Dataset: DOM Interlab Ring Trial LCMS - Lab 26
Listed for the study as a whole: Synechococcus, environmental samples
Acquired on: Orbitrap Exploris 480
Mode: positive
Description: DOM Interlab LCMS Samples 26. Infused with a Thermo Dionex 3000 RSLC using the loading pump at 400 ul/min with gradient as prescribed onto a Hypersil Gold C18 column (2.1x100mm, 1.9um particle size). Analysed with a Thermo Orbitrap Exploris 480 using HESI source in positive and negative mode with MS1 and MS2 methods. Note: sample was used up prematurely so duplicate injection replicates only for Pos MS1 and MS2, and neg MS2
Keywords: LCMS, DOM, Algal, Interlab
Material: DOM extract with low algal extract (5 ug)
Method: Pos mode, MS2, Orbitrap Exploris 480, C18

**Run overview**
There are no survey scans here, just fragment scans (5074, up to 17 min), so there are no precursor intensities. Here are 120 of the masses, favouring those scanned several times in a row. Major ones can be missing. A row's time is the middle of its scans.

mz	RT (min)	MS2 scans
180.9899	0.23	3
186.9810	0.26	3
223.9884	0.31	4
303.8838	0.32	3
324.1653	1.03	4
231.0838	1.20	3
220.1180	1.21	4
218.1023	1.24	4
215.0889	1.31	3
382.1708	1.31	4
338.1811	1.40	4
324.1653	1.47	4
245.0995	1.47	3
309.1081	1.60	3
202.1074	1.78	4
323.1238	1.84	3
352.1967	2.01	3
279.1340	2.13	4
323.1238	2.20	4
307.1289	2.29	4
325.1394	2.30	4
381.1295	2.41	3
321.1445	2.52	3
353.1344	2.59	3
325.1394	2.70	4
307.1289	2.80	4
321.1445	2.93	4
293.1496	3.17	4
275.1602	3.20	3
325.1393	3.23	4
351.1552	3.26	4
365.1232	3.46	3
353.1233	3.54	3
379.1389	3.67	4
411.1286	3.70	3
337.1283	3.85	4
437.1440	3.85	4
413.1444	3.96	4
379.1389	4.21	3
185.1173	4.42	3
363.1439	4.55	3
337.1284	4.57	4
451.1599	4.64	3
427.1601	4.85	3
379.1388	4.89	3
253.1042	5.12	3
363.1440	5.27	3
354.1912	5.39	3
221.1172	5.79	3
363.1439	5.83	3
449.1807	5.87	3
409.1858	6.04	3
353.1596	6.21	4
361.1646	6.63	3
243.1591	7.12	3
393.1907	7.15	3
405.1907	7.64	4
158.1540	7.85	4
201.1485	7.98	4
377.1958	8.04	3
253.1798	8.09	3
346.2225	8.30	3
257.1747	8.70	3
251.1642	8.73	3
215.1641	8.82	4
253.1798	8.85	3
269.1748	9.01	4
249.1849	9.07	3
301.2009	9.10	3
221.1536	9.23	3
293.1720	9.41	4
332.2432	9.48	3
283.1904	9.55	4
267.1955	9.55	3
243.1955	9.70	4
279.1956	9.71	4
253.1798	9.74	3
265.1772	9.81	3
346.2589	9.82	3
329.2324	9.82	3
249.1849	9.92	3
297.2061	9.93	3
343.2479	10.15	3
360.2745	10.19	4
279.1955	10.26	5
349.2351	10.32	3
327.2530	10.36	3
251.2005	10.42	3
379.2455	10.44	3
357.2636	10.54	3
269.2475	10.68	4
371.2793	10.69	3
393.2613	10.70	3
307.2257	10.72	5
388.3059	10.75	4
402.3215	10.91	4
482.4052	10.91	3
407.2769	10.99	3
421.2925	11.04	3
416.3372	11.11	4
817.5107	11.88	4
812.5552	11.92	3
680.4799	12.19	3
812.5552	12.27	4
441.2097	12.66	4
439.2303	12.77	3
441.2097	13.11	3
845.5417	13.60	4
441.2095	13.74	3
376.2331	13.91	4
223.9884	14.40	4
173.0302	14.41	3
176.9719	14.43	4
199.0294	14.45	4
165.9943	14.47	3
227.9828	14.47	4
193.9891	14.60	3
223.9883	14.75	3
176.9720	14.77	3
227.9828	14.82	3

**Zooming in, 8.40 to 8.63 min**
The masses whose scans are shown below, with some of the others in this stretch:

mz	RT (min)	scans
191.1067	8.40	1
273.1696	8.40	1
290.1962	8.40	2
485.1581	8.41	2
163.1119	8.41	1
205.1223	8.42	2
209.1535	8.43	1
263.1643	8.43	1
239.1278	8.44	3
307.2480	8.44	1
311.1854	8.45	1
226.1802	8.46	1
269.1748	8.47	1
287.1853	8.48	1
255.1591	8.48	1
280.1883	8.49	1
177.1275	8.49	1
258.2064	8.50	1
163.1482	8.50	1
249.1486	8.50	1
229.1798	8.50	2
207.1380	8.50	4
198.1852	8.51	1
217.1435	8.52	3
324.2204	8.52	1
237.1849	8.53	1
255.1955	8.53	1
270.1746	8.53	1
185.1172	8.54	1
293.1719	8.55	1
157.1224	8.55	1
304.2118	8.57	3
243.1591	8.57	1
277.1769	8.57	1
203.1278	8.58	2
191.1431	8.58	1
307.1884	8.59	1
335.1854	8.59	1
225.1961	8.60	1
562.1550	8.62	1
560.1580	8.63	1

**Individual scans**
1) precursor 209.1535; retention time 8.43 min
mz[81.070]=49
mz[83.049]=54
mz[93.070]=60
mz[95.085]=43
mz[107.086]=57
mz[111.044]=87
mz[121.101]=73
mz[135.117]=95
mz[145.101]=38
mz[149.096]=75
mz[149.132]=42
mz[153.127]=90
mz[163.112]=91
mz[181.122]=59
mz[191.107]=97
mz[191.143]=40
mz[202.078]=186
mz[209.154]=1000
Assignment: The ion is C13H21O2+. Estimated probability 0.99.
Assigned peaks:
209.154 C13H21O2+ (precursor)
191.143 C13H19O+ (loss of H2O)
181.122 C11H17O2+ (loss of C2H4)
163.112 C11H15O+ (loss of C2H6O)
153.127 C10H17O+ (loss of C3H4O)
149.132 C11H17+ (loss of C2H4O2)
149.096 C10H13O+ (loss of C3H8O)
145.101 C11H13+
135.117 C10H15+ (loss of C3H6O2)
121.101 C9H13+ (loss of C4H8O2)
111.044 C6H7O2+ (loss of C7H14)
107.086 C8H11+
95.085 C7H11+
93.070 C7H9+
83.049 C5H7O+
81.070 C6H9+

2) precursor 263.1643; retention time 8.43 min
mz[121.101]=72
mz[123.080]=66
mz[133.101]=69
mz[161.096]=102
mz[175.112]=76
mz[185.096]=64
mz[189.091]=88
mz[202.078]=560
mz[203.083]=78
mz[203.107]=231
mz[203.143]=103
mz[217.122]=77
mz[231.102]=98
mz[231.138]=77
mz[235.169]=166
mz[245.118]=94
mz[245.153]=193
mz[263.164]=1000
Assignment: C16H23O3+; most likely C16H22O3 as [M+H]+. No structure assigned. Estimated probability 0.87.
Assigned peaks:
263.164 C16H23O3+ (precursor)
245.153 C16H21O2+ (loss of H2O)
235.169 C15H23O2+ (loss of CO)
231.138 C15H19O2+ (loss of CH4O)
217.122 C14H17O2+ (loss of C2H6O)
203.143 C14H19O+ (loss of C2H4O2)
203.107 C13H15O2+ (loss of C3H8O)
189.091 C12H13O2+ (loss of C4H10O)
185.096 C13H13O+
175.112 C12H15O+ (loss of C4H8O2)
161.096 C11H13O+
133.101 C10H13+
121.101 C9H13+

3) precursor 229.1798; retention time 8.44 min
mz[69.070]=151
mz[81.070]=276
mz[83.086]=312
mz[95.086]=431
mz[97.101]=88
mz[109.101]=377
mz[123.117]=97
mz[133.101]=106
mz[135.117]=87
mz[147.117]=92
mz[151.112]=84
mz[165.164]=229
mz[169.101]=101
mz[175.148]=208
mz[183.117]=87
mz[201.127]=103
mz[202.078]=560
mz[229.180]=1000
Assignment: C13H25O3+; most likely C13H24O3 as [M+H]+. No structure assigned. Estimated probability 0.94.
Assigned peaks:
229.180 C13H25O3+ (precursor)
175.148 C13H19+ (loss of 3 H2O)
165.164 C12H21+ (loss of CH2O2 + H2O)
151.112 C10H15O+
147.117 C11H15+
135.117 C10H15+
133.101 C10H13+
123.117 C9H15+
109.101 C8H13+
97.101 C7H13+
95.086 C7H11+
83.086 C6H11+
81.070 C6H9+
69.070 C5H9+

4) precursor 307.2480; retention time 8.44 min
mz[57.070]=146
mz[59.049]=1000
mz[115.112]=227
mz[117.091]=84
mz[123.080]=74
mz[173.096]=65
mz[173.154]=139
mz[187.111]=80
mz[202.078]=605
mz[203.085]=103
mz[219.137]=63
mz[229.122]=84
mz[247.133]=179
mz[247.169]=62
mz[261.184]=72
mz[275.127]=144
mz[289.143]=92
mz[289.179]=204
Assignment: C16H35O5+; most likely C16H34O5 as [M+H]+. No structure assigned. Estimated probability 0.95. Likely class: Organooxygen compounds.
Possible structures for C16H34O5 [M+H]+ (probability):
3-[3-[3-(3-butoxypropoxy)propoxy]propoxy]propan-1-ol, CCCCOCCCOCCCOCCCOCCCO, p=0.22
CCCCOCC(C)OCC(C)OCC(C)OCC(C)O, p=0.13
something else, p=0.65
Assigned peaks:
173.154 C10H21O2+
117.091 C6H13O2+
115.112 C7H15O+
59.049 C3H7O+
57.070 C4H9+

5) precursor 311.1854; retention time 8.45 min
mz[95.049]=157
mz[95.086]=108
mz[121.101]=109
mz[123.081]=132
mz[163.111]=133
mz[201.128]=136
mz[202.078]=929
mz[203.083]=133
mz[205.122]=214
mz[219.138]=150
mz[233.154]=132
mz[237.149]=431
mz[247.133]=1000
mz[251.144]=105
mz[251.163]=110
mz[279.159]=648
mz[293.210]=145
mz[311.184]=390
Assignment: C17H27O5+; most likely C17H26O5 as [M+H]+. No structure assigned. Estimated probability 0.86.
Assigned peaks:
311.184 C17H27O5+ (precursor)
279.159 C16H23O4+ (loss of CH4O)
251.163 C15H23O3+ (loss of C2H4O2)
247.133 C15H19O3+
237.149 C14H21O3+ (loss of C3H6O2)
233.154 C15H21O2+ (loss of C2H6O3)
219.138 C14H19O2+ (loss of C3H8O3)
205.122 C13H17O2+
201.128 C14H17O+
163.111 C11H15O+
121.101 C9H13+
95.086 C7H11+
95.049 C6H7O+

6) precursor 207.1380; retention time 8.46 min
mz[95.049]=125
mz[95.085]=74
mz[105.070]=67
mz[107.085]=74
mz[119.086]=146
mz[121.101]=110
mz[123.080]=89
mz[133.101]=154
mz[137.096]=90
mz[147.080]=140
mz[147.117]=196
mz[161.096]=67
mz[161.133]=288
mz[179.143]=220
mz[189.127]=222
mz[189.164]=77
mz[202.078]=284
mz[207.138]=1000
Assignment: The ion is C13H19O2+. Estimated probability 1.00.
Assigned peaks:
207.138 C13H19O2+ (precursor)
189.127 C13H17O+ (loss of H2O)
179.143 C12H19O+ (loss of CO)
161.133 C12H17+ (loss of CH2O2)
161.096 C11H13O+ (loss of C2H6O)
147.117 C11H15+ (loss of C2H4O2)
147.080 C10H11O+ (loss of C3H8O)
137.096 C9H13O+ (loss of C4H6O)
133.101 C10H13+ (loss of C3H6O2)
121.101 C9H13+ (loss of C4H6O2)
119.086 C9H11+ (loss of C4H8O2)
107.085 C8H11+
105.070 C8H9+
95.085 C7H11+
95.049 C6H7O+

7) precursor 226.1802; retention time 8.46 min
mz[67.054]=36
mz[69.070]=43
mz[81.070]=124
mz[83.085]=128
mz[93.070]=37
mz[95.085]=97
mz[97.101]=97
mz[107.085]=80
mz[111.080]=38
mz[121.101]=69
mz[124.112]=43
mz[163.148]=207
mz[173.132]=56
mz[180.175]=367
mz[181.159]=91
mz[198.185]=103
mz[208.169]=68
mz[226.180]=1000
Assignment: The ion is C13H24NO2+. Estimated probability 1.00.
Assigned peaks:
226.180 C13H24NO2+ (precursor)
208.169 C13H22NO+ (loss of H2O)
198.185 C12H24NO+ (loss of CO)
181.159 C12H21O+ (loss of CH3NO)
180.175 C12H22N+ (loss of CH2O2)
173.132 C13H17+ (loss of 2 H2O + NH3)
163.148 C12H19+ (loss of CH5NO2)
124.112 C8H14N+
121.101 C9H13+
111.080 C7H11O+
107.085 C8H11+
97.101 C7H13+
95.085 C7H11+
93.070 C7H9+
83.085 C6H11+
81.070 C6H9+
69.070 C5H9+
67.054 C5H7+

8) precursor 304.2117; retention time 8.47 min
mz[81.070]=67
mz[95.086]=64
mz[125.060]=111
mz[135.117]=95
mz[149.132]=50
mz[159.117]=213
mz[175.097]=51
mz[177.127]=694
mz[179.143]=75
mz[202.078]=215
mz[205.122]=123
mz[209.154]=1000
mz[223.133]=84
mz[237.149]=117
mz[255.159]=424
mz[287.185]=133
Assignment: C15H30NO5+; most likely C15H26O5 as [M+NH4]+. No structure assigned. Estimated probability 0.99.
Assigned peaks:
287.185 C15H27O5+ (loss of NH3)
255.159 C14H23O4+
237.149 C14H21O3+
223.133 C13H19O3+
209.154 C13H21O2+
205.122 C13H17O2+
179.143 C12H19O+
177.127 C12H17O+
175.097 C8H15O4+
159.117 C12H15+
149.132 C11H17+
135.117 C10H15+
125.060 C7H9O2+
95.086 C7H11+
81.070 C6H9+

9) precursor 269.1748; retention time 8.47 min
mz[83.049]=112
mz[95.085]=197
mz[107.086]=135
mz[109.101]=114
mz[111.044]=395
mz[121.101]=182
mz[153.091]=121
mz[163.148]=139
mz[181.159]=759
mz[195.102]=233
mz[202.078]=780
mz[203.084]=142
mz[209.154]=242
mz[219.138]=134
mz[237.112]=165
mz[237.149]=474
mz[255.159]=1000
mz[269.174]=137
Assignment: The ion is C15H25O4+. Estimated probability 1.00.
Assigned peaks:
269.174 C15H25O4+ (precursor)
255.159 C14H23O4+ (loss of CH2)
237.149 C14H21O3+ (loss of CH4O)
219.138 C14H19O2+
209.154 C13H21O2+ (loss of C2H4O2)
195.102 C11H15O3+ (loss of C4H10O)
181.159 C12H21O+ (loss of C3H4O3)
163.148 C12H19+
153.091 C9H13O2+
121.101 C9H13+
111.044 C6H7O2+
109.101 C8H13+
107.086 C8H11+
95.085 C7H11+
83.049 C5H7O+

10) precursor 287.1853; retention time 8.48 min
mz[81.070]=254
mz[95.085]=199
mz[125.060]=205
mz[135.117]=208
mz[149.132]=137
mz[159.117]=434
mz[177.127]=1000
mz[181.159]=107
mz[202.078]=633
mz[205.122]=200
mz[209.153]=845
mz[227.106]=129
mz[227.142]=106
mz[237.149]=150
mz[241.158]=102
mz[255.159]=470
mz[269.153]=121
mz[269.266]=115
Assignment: Ion formula probably C15H27O5+. Estimated probability 0.56.
Assigned peaks:
255.159 C14H23O4+ (loss of CH4O)
237.149 C14H21O3+
209.153 C13H21O2+ (loss of C2H6O3)
205.122 C13H17O2+
181.159 C12H21O+
177.127 C12H17O+
159.117 C12H15+
149.132 C11H17+
135.117 C10H15+
125.060 C7H9O2+
95.085 C7H11+
81.070 C6H9+

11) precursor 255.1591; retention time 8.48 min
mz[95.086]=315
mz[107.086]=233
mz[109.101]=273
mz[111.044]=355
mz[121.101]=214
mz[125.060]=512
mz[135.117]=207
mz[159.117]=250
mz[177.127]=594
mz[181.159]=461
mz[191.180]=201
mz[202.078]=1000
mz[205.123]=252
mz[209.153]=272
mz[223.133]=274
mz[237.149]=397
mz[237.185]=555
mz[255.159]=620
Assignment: The ion is C14H23O4+. Estimated probability 0.98.
Assigned peaks:
255.159 C14H23O4+ (precursor)
237.149 C14H21O3+ (loss of H2O)
223.133 C13H19O3+ (loss of CH4O)
209.153 C13H21O2+ (loss of CH2O2)
205.123 C13H17O2+
181.159 C12H21O+ (loss of C2H2O3)
177.127 C12H17O+ (loss of C2H6O3)
159.117 C12H15+
135.117 C10H15+
125.060 C7H9O2+
121.101 C9H13+
111.044 C6H7O2+
109.101 C8H13+
107.086 C8H11+
95.086 C7H11+

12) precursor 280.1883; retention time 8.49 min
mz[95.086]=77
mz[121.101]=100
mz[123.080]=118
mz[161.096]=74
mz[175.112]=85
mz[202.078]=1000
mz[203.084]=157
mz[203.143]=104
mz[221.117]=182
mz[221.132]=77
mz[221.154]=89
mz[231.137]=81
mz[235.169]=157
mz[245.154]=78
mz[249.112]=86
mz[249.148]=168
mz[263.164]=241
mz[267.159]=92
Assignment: The ion is C14H27NNaO3+. This ion alone may not settle the call. Some main peaks are unassigned, so the spectrum may be mixed.

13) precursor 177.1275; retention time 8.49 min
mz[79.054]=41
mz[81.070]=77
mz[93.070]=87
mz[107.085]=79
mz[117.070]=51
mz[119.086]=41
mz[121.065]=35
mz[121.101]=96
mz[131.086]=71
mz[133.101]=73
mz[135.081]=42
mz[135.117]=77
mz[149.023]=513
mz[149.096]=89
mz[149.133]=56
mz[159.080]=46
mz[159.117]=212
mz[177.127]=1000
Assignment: The ion is C12H17O+. Estimated probability 1.00.
Assigned peaks:
177.127 C12H17O+ (precursor)
159.117 C12H15+ (loss of H2O)
149.133 C11H17+ (loss of CO)
149.096 C10H13O+ (loss of C2H4)
135.117 C10H15+ (loss of C2H2O)
135.081 C9H11O+ (loss of C3H6)
133.101 C10H13+ (loss of C2H4O)
131.086 C10H11+ (loss of C2H6O)
121.101 C9H13+ (loss of C3H4O)
121.065 C8H9O+ (loss of C4H8)
119.086 C9H11+ (loss of C3H6O)
117.070 C9H9+ (loss of C3H8O)
107.085 C8H11+ (loss of C4H6O)
93.070 C7H9+ (loss of C5H8O)
81.070 C6H9+ (loss of C6H8O)
79.054 C6H7+ (loss of C6H10O)

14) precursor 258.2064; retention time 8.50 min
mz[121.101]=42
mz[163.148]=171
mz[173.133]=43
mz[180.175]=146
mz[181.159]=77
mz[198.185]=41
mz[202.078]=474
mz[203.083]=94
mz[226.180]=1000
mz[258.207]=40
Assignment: C14H28NO3+; most likely C14H27NO3 as [M+H]+. No structure assigned. Estimated probability 0.95. Likely class: Fatty Acyls.
Possible structures for C14H27NO3 [M+H]+ (probability):
COC(=O)CCCCCCCCCCCC(N)=O (in silico), p=0.09
14-amino-14-oxotetradecanoic acid, NC(=O)CCCCCCCCCCCCC(=O)O (in silico), p=0.03
something else, p=0.88
Assigned peaks:
258.207 C14H28NO3+ (precursor)
226.180 C13H24NO2+ (loss of CH4O)
198.185 C12H24NO+ (loss of C2H4O2)
181.159 C12H21O+ (loss of C2H7NO2)
180.175 C12H22N+ (loss of C2H6O3)
173.133 C13H17+
163.148 C12H19+
121.101 C9H13+

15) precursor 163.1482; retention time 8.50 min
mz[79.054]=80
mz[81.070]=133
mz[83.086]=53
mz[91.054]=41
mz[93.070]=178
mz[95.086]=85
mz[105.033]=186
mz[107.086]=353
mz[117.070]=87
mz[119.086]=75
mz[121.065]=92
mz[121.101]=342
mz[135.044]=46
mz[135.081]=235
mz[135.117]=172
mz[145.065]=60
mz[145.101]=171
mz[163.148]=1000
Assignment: The ion is C12H19+. May be an in-source fragment. Estimated probability 1.00.
Assigned peaks:
163.148 C12H19+ (precursor)
135.117 C10H15+ (loss of C2H4)
121.101 C9H13+ (loss of C3H6)
119.086 C9H11+ (loss of C3H8)
107.086 C8H11+ (loss of C4H8)
95.086 C7H11+ (loss of C5H8)
93.070 C7H9+ (loss of C5H10)
91.054 C7H7+ (loss of C5H12)
83.086 C6H11+ (loss of C6H8)
81.070 C6H9+ (loss of C6H10)
79.054 C6H7+ (loss of C6H12)

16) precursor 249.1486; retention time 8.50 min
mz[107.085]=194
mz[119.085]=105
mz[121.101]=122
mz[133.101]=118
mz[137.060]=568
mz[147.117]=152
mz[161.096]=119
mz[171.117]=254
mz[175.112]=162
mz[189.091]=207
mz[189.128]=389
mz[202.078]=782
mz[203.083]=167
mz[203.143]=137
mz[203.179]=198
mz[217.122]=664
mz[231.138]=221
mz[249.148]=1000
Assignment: C15H21O3+; most likely C15H20O3 as [M+H]+. No structure assigned. Estimated probability 0.73.
Assigned peaks:
249.148 C15H21O3+ (precursor)
231.138 C15H19O2+ (loss of H2O)
217.122 C14H17O2+ (loss of CH4O)
203.143 C14H19O+ (loss of CH2O2)
189.128 C13H17O+ (loss of C2H4O2)
189.091 C12H13O2+ (loss of C3H8O)
175.112 C12H15O+ (loss of C3H6O2)
171.117 C13H15+ (loss of C2H6O3)
161.096 C11H13O+ (loss of C4H8O2)
147.117 C11H15+
137.060 C8H9O2+
133.101 C10H13+
121.101 C9H13+
119.085 C9H11+
107.085 C8H11+

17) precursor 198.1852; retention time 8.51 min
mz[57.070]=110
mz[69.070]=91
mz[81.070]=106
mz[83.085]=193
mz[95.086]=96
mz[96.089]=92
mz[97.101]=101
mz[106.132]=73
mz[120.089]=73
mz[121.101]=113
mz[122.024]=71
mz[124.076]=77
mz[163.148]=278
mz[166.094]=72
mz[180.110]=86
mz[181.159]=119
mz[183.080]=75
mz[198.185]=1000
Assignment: The ion is C12H24NO+. Estimated probability 0.93.
Assigned peaks:
198.185 C12H24NO+ (precursor)
181.159 C12H21O+ (loss of NH3)
163.148 C12H19+ (loss of H2O + NH3)
121.101 C9H13+
97.101 C7H13+
95.086 C7H11+
83.085 C6H11+
81.070 C6H9+
69.070 C5H9+
57.070 C4H9+

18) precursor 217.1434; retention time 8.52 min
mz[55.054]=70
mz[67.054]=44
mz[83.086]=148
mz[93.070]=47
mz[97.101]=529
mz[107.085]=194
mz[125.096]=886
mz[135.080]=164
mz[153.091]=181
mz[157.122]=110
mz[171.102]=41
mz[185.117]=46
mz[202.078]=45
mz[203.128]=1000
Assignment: [M+H]+ of C11H20O4, probably Dimethyl azelate, COC(=O)CCCCCCCC(=O)OC. Estimated probability 0.71. Likely class: Fatty Acyls.
Possible structures for C11H20O4 [M+H]+ (probability):
Dimethyl azelate, COC(=O)CCCCCCCC(=O)OC, p=0.71
10-Methoxy-10-oxodecanoic acid, COC(=O)CCCCCCCCC(=O)O, p=0.04
something else, p=0.25
Assigned peaks:
203.128 C10H19O4+ (loss of CH2)
185.117 C10H17O3+ (loss of CH4O)
171.102 C9H15O3+ (loss of C2H6O)
157.122 C9H17O2+ (piece *CCCCCCCC(=O)OC)
153.091 C9H13O2+
135.080 C9H11O+
125.096 C8H13O+ (loss of C3H8O3)
107.085 C8H11+
97.101 C7H13+
93.070 C7H9+
83.086 C6H11+
67.054 C5H7+
55.054 C4H7+

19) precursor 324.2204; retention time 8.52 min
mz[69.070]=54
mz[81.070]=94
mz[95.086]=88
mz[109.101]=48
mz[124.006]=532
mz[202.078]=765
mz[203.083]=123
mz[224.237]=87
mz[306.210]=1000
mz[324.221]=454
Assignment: Mass differences fit H2O to 306.210. By mass alone: 95.086 C7H11+, 81.070 C6H9+, 69.070 C5H9+.

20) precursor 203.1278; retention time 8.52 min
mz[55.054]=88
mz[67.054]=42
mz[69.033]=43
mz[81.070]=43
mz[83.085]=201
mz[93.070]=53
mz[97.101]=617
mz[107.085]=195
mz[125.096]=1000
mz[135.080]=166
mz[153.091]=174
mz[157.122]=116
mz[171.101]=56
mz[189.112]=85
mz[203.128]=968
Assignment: The ion is C10H19O4+. May be an in-source fragment. Estimated probability 1.00.
Assigned peaks:
203.128 C10H19O4+ (precursor)
189.112 C9H17O4+ (loss of CH2)
171.101 C9H15O3+ (loss of CH4O)
157.122 C9H17O2+ (loss of CH2O2)
153.091 C9H13O2+
135.080 C9H11O+
125.096 C8H13O+ (loss of C2H6O3)
107.085 C8H11+
97.101 C7H13+
93.070 C7H9+
83.085 C6H11+
81.070 C6H9+
69.033 C4H5O+
67.054 C5H7+
55.054 C4H7+

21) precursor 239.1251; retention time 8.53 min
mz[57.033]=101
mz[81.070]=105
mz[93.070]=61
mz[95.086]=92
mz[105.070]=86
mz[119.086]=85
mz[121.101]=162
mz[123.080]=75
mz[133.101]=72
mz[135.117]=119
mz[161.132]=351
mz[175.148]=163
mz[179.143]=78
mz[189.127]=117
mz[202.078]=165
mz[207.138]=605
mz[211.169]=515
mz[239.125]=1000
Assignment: Ion formula probably C11H20NaO4+.

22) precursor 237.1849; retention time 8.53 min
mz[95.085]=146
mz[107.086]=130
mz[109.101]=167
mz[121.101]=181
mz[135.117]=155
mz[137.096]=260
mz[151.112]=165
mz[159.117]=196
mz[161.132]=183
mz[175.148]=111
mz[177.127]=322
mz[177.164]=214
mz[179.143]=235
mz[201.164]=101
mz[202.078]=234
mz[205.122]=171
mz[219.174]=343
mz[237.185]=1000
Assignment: The ion is C15H25O2+. Estimated probability 1.00. Likely class: Prenol lipids.
Assigned peaks:
237.185 C15H25O2+ (precursor)
219.174 C15H23O+ (loss of H2O)
201.164 C15H21+ (loss of 2 H2O)
179.143 C12H19O+ (loss of C3H6O)
177.164 C13H21+ (loss of C2H4O2)
177.127 C12H17O+ (loss of C3H8O)
175.148 C13H19+ (loss of C2H6O2)
161.132 C12H17+ (loss of C3H8O2)
159.117 C12H15+
151.112 C10H15O+ (loss of C5H10O)
137.096 C9H13O+
135.117 C10H15+
121.101 C9H13+
109.101 C8H13+
107.086 C8H11+
95.085 C7H11+

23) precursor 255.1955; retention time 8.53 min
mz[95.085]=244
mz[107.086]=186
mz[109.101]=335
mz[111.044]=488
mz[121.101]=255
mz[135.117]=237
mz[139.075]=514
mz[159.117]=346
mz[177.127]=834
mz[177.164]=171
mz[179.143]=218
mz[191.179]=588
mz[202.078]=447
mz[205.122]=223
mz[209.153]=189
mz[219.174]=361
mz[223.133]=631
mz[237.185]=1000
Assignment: C15H27O3+; most likely C15H26O3 as [M+H]+. No structure assigned. Estimated probability 0.78.
Assigned peaks:
237.185 C15H25O2+ (loss of H2O)
219.174 C15H23O+ (loss of 2 H2O)
209.153 C13H21O2+ (loss of C2H6O)
191.179 C14H23+ (loss of CH2O2 + H2O)
179.143 C12H19O+ (loss of C3H8O2)
177.164 C13H21+ (loss of C2H6O3)
177.127 C12H17O+
159.117 C12H15+
139.075 C8H11O2+
135.117 C10H15+
121.101 C9H13+
111.044 C6H7O2+
109.101 C8H13+
107.086 C8H11+
95.085 C7H11+

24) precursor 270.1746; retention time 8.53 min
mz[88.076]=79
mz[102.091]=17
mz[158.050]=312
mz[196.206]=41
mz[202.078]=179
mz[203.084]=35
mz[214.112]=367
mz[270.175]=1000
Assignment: Mass differences fit C4H8 to 214.112.

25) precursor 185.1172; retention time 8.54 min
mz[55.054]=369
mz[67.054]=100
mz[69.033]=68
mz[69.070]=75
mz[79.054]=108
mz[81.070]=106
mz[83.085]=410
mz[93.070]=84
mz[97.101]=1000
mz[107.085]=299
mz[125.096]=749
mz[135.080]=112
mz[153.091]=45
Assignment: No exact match. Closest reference: Azelaic acid, O=C(O)CCCCCCCC(=O)O ([M+H-H2O]+ 171.1016), shifted by +14.0157 (+CH2). 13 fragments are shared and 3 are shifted. Ion formula C10H17O3+. Suggests one more CH2 (methylated form or homolog). The scaffold is a hypothesis.
Assigned peaks:
135.080 C9H11O+
125.096 C8H13O+ (loss of C2H4O2)
107.085 C8H11+ (loss of C2H6O3)
97.101 C7H13+ (loss of C3H4O3)
93.070 C7H9+ (loss of C3H8O3)
83.085 C6H11+
81.070 C6H9+
79.054 C6H7+
69.070 C5H9+
69.033 C4H5O+
67.054 C5H7+
55.054 C4H7+

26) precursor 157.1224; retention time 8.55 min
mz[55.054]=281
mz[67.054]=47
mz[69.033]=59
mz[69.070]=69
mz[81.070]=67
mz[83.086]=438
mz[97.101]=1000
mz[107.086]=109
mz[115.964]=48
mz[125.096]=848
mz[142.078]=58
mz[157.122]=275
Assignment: The ion is C9H17O2+. Estimated probability 1.00.
Assigned peaks:
157.122 C9H17O2+ (precursor)
125.096 C8H13O+ (loss of CH4O)
107.086 C8H11+
97.101 C7H13+ (loss of C2H4O2)
83.086 C6H11+ (loss of C3H6O2)
81.070 C6H9+ (loss of C3H8O2)
69.070 C5H9+ (loss of C4H8O2)
69.033 C4H5O+ (loss of C5H12O)
67.054 C5H7+ (loss of C4H10O2)
55.054 C4H7+

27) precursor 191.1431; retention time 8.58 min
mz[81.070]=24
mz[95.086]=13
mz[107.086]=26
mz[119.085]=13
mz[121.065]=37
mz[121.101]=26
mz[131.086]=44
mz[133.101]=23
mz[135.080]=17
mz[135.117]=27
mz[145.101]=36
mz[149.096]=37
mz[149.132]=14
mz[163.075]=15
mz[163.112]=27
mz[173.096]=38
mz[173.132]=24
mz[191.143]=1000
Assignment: The ion is C13H19O+. Estimated probability 1.00.
Assigned peaks:
191.143 C13H19O+ (precursor)
173.132 C13H17+ (loss of H2O)
163.112 C11H15O+ (loss of C2H4)
149.132 C11H17+ (loss of C2H2O)
149.096 C10H13O+ (loss of C3H6)
145.101 C11H13+ (loss of C2H6O)
135.117 C10H15+ (loss of C3H4O)
135.080 C9H11O+ (loss of C4H8)
133.101 C10H13+ (loss of C3H6O)
131.086 C10H11+ (loss of C3H8O)
121.101 C9H13+ (loss of C4H6O)
121.065 C8H9O+ (loss of C5H10)
119.085 C9H11+ (loss of C4H8O)
107.086 C8H11+ (loss of C5H8O)
95.086 C7H11+ (loss of C6H8O)
81.070 C6H9+

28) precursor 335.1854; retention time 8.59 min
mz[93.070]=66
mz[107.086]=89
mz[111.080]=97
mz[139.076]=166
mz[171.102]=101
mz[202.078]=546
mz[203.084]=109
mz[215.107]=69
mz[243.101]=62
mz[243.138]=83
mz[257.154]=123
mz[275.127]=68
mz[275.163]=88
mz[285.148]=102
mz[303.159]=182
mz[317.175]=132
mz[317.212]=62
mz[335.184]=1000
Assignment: The ion is C19H27O5+. Estimated probability 0.99.
Assigned peaks:
335.184 C19H27O5+ (precursor)
317.175 C19H25O4+ (loss of H2O)
303.159 C18H23O4+ (loss of CH4O)
285.148 C18H21O3+
275.163 C17H23O3+ (loss of C2H4O2)
275.127 C16H19O4+ (loss of C3H8O)
257.154 C17H21O2+ (loss of C2H6O3)
243.138 C16H19O2+ (loss of C3H8O3)
215.107 C14H15O2+
171.102 C9H15O3+
139.076 C8H11O2+
111.080 C7H11O+
107.086 C8H11+
93.070 C7H9+

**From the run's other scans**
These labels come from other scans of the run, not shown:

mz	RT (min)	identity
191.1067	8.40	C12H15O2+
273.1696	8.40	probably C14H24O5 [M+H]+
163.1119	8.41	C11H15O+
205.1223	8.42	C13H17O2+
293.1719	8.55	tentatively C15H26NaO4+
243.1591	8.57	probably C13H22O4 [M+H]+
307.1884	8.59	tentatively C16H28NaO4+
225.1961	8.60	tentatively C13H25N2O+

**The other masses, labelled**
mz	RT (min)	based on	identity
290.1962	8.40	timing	probably [M+NH4]+ of the molecule that gives 273.1696 (C14H24O5)
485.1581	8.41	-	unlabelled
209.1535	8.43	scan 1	C13H21O2+
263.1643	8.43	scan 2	probably C16H22O3 [M+H]+
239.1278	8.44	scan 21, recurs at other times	tentatively C11H20NaO4+ (perhaps background, or a peak's tail)
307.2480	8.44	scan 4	probably C16H34O5 [M+H]+
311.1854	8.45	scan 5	probably C17H26O5 [M+H]+
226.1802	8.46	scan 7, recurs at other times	C13H24NO2+ (perhaps background, or a peak's tail)
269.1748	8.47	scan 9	C15H25O4+
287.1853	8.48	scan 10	tentatively C15H27O5+
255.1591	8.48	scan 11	C14H23O4+
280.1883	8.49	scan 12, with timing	probably [M+Na]+ of the molecule that gives 258.2064 (C14H27NO3)
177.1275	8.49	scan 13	C12H17O+
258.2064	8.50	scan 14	probably C14H27NO3 [M+H]+
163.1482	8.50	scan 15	C12H19+
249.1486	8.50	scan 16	probably C15H20O3 [M+H]+
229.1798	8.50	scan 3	probably C13H24O3 [M+H]+
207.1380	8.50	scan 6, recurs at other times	C13H19O2+ (perhaps background, or a peak's tail)
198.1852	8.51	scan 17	C12H24NO+
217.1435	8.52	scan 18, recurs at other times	likely Dimethyl azelate, C11H20O4 [M+H]+ (perhaps background, or a peak's tail)
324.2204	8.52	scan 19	unlabelled
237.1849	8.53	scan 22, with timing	probably [M+H-H2O]+ of the molecule that gives 255.1955 (C15H26O3)
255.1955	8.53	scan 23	probably C15H26O3 [M+H]+
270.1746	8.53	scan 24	unlabelled
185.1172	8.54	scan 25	C10H17O3+
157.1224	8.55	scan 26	C9H17O2+
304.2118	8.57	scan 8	probably C15H26O5 [M+NH4]+
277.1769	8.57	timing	probably [M+Na]+ of the molecule that gives 255.1955 (C15H26O3)
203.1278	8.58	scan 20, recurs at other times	C10H19O4+ (perhaps background, or a peak's tail)
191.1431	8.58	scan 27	C13H19O+
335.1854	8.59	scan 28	C19H27O5+
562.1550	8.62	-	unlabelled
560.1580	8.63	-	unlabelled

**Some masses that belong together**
- At 8.40 min, 2 masses probably come from one molecule, C14H24O5: 273.1696 [M+H]+ and 290.1962 [M+NH4]+.
- At 8.50 min, 2 masses probably come from one molecule, C14H27NO3: 258.2064 [M+H]+ and 280.1883 [M+Na]+.
- At 8.53 min, 3 masses probably come from one molecule, C15H26O3: 255.1955 [M+H]+, 277.1769 [M+Na]+ and 237.1849 [M+H-H2O]+.